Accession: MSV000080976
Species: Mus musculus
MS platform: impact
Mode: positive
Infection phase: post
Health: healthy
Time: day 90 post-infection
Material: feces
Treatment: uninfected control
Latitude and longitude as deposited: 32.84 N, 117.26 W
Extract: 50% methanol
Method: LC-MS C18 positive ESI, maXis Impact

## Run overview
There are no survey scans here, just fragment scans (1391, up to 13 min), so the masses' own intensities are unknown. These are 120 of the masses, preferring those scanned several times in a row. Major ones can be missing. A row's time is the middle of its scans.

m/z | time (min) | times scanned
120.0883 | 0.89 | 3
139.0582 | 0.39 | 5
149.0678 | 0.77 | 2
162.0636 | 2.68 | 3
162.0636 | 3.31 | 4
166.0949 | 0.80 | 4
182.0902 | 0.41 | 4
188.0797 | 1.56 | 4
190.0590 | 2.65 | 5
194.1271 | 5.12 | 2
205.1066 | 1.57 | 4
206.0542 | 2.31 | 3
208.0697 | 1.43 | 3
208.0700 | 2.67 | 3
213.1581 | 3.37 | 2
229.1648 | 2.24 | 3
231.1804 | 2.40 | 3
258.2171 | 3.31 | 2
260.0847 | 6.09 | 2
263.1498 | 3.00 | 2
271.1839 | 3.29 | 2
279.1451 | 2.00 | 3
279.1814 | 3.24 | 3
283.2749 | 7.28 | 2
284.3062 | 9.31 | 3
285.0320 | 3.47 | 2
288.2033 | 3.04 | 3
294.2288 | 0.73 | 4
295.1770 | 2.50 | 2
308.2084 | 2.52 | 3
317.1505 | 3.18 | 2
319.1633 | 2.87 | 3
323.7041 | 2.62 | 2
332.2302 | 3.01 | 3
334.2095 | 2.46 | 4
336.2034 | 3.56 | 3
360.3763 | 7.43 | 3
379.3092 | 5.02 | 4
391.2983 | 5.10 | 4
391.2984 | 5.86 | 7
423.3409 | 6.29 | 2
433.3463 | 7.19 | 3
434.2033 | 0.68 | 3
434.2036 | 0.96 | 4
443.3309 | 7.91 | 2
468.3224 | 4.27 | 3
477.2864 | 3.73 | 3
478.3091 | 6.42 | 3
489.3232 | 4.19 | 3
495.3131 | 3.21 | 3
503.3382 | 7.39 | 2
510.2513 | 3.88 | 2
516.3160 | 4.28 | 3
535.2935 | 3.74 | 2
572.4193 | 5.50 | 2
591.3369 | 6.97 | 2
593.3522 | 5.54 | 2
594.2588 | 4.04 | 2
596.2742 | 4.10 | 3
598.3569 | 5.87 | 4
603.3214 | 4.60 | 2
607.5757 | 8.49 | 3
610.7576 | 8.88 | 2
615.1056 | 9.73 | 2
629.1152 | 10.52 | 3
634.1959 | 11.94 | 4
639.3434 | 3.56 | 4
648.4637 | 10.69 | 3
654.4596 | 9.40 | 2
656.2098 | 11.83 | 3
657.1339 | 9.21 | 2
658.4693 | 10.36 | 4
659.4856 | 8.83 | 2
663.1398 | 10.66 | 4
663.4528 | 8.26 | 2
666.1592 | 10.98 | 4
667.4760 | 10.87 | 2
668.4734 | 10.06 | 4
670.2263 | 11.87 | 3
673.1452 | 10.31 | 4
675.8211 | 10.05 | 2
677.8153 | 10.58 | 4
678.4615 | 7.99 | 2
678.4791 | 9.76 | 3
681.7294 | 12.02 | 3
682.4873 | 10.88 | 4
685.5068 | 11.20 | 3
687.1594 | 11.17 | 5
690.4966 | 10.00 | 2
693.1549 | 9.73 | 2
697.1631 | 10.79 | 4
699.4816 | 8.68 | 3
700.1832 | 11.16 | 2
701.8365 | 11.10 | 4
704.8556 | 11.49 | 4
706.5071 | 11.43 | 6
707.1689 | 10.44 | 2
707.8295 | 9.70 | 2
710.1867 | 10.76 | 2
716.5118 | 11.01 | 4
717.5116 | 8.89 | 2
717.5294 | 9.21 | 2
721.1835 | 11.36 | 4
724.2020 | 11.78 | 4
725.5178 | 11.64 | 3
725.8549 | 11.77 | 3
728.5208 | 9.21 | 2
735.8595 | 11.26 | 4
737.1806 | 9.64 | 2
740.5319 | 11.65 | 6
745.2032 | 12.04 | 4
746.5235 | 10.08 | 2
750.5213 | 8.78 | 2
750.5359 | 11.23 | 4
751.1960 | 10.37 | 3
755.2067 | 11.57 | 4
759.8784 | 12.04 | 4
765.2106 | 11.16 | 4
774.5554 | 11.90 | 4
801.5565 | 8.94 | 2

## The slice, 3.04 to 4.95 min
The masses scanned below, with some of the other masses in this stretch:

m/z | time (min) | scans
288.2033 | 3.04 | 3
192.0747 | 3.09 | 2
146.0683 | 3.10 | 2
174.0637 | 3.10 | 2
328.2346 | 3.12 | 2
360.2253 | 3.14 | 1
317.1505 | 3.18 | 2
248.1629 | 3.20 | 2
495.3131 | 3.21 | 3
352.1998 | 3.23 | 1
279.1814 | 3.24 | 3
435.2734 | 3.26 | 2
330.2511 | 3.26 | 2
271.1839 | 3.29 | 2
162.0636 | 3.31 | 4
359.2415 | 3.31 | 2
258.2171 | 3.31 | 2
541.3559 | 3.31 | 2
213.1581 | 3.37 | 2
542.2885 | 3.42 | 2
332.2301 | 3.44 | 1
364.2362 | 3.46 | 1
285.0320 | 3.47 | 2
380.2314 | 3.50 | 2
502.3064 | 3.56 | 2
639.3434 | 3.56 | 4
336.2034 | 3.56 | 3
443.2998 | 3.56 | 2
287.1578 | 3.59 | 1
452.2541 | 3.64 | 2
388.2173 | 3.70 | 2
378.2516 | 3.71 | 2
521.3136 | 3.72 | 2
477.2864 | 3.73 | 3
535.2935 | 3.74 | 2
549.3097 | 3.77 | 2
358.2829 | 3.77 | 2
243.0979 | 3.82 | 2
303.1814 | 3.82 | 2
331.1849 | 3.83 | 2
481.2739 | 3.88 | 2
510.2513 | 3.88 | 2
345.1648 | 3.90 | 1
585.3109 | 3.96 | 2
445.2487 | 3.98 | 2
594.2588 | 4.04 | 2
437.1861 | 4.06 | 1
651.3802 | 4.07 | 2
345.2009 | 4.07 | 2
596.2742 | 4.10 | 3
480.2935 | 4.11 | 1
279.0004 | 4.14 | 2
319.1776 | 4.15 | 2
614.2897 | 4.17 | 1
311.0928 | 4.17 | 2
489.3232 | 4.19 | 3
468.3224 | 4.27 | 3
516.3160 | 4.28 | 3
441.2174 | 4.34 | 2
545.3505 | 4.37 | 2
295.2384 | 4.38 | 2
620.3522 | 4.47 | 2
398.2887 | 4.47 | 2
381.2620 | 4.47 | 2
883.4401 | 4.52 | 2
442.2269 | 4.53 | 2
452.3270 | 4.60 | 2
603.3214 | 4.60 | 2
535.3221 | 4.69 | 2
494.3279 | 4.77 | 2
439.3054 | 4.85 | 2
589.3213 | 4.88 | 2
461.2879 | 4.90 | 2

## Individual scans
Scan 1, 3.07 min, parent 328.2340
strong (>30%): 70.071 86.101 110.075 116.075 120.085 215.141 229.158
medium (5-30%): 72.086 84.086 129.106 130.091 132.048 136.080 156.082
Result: Ion formula probably C14H34NO7+. The call may need more than this one scan. Much of the strong signal is not assigned to this ion.

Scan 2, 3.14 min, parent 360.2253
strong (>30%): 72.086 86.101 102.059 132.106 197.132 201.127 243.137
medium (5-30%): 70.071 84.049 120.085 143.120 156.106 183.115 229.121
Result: No formula scored well. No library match.

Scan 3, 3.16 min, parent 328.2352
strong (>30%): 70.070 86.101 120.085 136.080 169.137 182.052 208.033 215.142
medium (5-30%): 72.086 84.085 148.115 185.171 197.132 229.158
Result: Ion formula probably C14H34NO7+. The call may need more than this one scan. Much of the strong signal is not assigned to this ion.

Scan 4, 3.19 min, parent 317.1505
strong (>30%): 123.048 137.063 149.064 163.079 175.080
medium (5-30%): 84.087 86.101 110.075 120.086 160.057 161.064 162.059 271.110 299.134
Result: Ion formula probably C15H22N2NaO4+. Another ion of the same compound would help confirm this. Much of the strong signal is not assigned to this ion.

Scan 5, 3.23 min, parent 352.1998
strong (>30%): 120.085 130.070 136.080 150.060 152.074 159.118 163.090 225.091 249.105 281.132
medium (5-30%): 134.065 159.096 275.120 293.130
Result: No formula scored well. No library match.

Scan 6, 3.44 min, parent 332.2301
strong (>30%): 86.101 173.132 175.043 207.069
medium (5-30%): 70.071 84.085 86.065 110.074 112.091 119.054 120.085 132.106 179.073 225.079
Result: No formula scored well. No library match.

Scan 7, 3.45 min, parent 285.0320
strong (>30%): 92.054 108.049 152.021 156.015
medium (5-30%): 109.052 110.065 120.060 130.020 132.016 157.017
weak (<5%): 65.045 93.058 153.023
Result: Ranked ion formulas (unconfirmed): C7H14N2O6PS+ 0.12. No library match.

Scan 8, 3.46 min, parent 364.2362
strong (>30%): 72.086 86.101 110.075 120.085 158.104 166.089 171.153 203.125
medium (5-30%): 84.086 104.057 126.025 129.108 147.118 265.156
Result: No formula scored well. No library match.

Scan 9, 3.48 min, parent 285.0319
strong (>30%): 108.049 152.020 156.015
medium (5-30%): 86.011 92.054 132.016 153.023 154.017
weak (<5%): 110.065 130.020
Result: Ranked ion formulas (unconfirmed): C7H14N2O6PS+ 0.14. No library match.

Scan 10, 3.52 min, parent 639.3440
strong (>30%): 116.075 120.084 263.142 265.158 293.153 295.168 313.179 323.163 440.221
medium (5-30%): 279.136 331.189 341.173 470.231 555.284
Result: Ranked ion formulas (unconfirmed): C31H51N4O8S+ 0.12. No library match.

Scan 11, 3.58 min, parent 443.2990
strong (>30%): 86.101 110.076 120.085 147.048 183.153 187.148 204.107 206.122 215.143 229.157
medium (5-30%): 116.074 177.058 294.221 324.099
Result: No formula scored well. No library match.

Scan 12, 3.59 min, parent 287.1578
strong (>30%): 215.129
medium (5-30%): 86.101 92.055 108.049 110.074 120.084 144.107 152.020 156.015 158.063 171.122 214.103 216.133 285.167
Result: No formula scored well. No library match.

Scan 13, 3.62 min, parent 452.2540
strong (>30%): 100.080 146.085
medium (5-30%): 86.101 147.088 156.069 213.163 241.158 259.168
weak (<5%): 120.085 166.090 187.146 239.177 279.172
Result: Ion formula probably C20H38NO10+. The call may need more than this one scan. Much of the strong signal is not assigned to this ion.

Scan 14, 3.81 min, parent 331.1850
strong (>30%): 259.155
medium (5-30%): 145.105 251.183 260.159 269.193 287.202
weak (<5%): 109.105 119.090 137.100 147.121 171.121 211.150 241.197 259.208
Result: Ranked ion formulas (unconfirmed): C19H27N2OS+ 0.28. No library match.

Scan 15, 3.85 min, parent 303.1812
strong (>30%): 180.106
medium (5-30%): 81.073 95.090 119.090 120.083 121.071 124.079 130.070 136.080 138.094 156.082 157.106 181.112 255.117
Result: No formula scored well. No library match.

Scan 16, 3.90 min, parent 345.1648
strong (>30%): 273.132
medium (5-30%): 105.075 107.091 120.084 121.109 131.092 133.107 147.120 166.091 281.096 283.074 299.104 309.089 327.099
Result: Ranked ion formulas (unconfirmed): C19H25N2O2S+ 0.13. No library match.

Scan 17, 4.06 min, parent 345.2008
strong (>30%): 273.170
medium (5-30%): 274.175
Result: Ranked ion formulas (unconfirmed): C20H29N2OS+ 0.28. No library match.

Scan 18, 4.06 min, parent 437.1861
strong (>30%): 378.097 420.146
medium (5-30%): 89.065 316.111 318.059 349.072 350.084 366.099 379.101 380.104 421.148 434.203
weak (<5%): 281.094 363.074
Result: Ion C21H22FN8O2+; neutral C21H21FN8O2, RDBE 15; structure open.
Fragment ions:
  m/z 350.084 C16H9FN7O2+

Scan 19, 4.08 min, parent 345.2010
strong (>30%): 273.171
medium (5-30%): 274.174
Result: Ranked ion formulas (unconfirmed): C20H29N2OS+ 0.27. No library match.

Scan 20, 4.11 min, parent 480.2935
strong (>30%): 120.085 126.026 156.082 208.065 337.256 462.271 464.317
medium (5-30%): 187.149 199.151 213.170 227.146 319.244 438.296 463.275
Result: Ion formula probably C26H42NO7+. The call may need more than this one scan. Much of the strong signal is not assigned to this ion.

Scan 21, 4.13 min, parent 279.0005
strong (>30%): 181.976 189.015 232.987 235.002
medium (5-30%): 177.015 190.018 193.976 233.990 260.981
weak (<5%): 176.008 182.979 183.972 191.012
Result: Likely metal adduct ion.

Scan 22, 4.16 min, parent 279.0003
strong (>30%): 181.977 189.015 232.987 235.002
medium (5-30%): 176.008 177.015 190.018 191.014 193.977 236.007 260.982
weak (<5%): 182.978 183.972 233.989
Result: Likely metal adduct ion.

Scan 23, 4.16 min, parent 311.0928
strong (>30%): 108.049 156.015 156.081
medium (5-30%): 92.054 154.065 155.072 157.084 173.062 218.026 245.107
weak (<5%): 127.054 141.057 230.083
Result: No formula scored well. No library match.

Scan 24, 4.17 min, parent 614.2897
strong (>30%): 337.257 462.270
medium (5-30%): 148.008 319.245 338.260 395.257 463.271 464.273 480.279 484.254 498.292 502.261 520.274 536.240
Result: Ion C26H49N2O10S2+, likely [M+NH4]+ of C26H45NO10S2; structure open. What was isolated is the M+1 isotope of that ion.

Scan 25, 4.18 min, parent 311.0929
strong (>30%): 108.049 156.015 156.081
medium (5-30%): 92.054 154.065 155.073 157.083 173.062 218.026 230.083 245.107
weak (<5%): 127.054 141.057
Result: No formula scored well. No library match.

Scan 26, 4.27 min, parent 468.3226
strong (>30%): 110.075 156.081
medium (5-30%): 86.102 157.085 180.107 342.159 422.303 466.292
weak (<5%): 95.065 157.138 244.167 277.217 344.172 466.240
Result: [M+H]+ of C28H41N3O3; a weak lead is CCC=CCC=CCC=CCC=CCC=CCCCCCC(=O)NC(Cc1ncc[nH]1)C(=O)O or something close to it. This scan alone may not settle the call.
Structure candidates for C28H41N3O3 [M+H]+, most likely first:
  CCC=CCC=CCC=CCC=CCC=CCCCCCC(=O)NC(Cc1ncc[nH]1)C(=O)O (21%)
  other (79%)
Fragment ions:
  m/z 244.167 C11H22N3O3+
  m/z 156.081 C11H10N+

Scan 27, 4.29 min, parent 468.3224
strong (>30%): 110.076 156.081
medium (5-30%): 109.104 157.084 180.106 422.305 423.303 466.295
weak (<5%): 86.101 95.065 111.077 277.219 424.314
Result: [M+H]+ of C28H41N3O3; a weak lead is CCC=CCC=CCC=CCC=CCC=CCCCCCC(=O)NC(Cc1ncc[nH]1)C(=O)O or something close to it. This scan alone may not settle the call.
Structure candidates for C28H41N3O3 [M+H]+, most likely first:
  CCC=CCC=CCC=CCC=CCC=CCCCCCC(=O)NC(Cc1ncc[nH]1)C(=O)O (21%)
  other (79%)
Fragment ions:
  m/z 423.303 C27H39N2O2+
  m/z 156.081 C11H10N+

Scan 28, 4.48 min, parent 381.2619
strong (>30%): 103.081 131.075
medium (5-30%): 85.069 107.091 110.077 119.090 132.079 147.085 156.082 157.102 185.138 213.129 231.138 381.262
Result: No formula scored well. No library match.

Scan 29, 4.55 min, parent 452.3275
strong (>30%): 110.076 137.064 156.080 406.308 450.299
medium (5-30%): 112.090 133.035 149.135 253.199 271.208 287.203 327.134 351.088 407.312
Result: No formula scored well. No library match.

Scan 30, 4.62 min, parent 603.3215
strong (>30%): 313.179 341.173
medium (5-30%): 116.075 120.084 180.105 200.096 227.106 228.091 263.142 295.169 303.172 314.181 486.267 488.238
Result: Ion formula probably C34H43N4O6+. This scan alone may not settle the call.
Fragment ions:
  m/z 488.238 C32H30N3O2+
  m/z 341.173 C16H25N2O6+
  m/z 303.172 C17H23N2O3+
  m/z 227.106 C10H15N2O4+

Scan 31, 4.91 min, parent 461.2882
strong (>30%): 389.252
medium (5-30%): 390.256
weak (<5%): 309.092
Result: Ranked ion formulas (unconfirmed): C22H41N2O8+ 0.09. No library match.

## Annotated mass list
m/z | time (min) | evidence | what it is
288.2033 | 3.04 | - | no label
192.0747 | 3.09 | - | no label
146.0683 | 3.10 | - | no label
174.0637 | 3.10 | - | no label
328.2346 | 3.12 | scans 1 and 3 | tentatively C14H34NO7+ (the spectrum may be mixed)
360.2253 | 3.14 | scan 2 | no label
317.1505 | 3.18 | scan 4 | tentatively C15H22N2NaO4+ (the spectrum may be mixed)
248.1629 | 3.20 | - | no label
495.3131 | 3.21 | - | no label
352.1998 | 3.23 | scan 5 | no label
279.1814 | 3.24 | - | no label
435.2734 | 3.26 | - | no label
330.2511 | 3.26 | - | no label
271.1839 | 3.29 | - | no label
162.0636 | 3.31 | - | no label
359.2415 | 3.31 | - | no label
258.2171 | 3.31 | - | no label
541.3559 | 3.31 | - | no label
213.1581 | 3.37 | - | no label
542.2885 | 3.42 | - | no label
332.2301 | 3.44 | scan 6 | no label
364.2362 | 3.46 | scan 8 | no label
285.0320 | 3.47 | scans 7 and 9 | no label
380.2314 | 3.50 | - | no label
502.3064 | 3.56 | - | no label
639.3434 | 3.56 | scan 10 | no label
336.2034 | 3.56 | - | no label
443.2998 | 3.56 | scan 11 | no label
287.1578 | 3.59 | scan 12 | no label
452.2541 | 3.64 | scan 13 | tentatively C20H38NO10+ (the spectrum may be mixed)
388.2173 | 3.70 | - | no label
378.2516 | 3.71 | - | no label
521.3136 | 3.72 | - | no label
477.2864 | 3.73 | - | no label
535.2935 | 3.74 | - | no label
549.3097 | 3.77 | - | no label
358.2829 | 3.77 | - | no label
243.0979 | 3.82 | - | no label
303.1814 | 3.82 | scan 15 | no label
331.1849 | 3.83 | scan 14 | no label
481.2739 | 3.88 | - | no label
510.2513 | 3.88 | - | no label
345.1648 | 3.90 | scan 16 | no label
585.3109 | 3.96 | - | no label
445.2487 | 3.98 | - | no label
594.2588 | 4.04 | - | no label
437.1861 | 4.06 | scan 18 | C21H22FN8O2+
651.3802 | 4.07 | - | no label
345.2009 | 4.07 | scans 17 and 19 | no label
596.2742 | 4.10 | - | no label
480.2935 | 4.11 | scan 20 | tentatively C26H42NO7+ (the spectrum may be mixed)
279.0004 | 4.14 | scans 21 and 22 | probably a metal adduct ion
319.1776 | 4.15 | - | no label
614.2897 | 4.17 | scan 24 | perhaps an isotope peak of C26H49N2O10S2+
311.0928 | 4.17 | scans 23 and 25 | no label
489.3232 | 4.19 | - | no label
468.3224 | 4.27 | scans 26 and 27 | tentatively CCC=CCC=CCC=CCC=CCC=CCCCCCC(=O)NC(Cc1ncc[nH]1)C(=O)O or an isomer, C28H41N3O3 [M+H]+
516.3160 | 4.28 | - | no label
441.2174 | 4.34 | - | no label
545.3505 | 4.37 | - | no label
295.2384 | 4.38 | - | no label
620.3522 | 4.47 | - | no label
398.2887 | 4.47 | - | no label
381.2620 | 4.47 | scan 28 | no label
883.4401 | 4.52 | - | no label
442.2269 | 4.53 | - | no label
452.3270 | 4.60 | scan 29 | no label
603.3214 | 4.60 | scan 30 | tentatively C34H43N4O6+
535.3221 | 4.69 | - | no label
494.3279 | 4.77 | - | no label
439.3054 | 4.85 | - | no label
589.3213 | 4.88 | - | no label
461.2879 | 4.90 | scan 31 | no label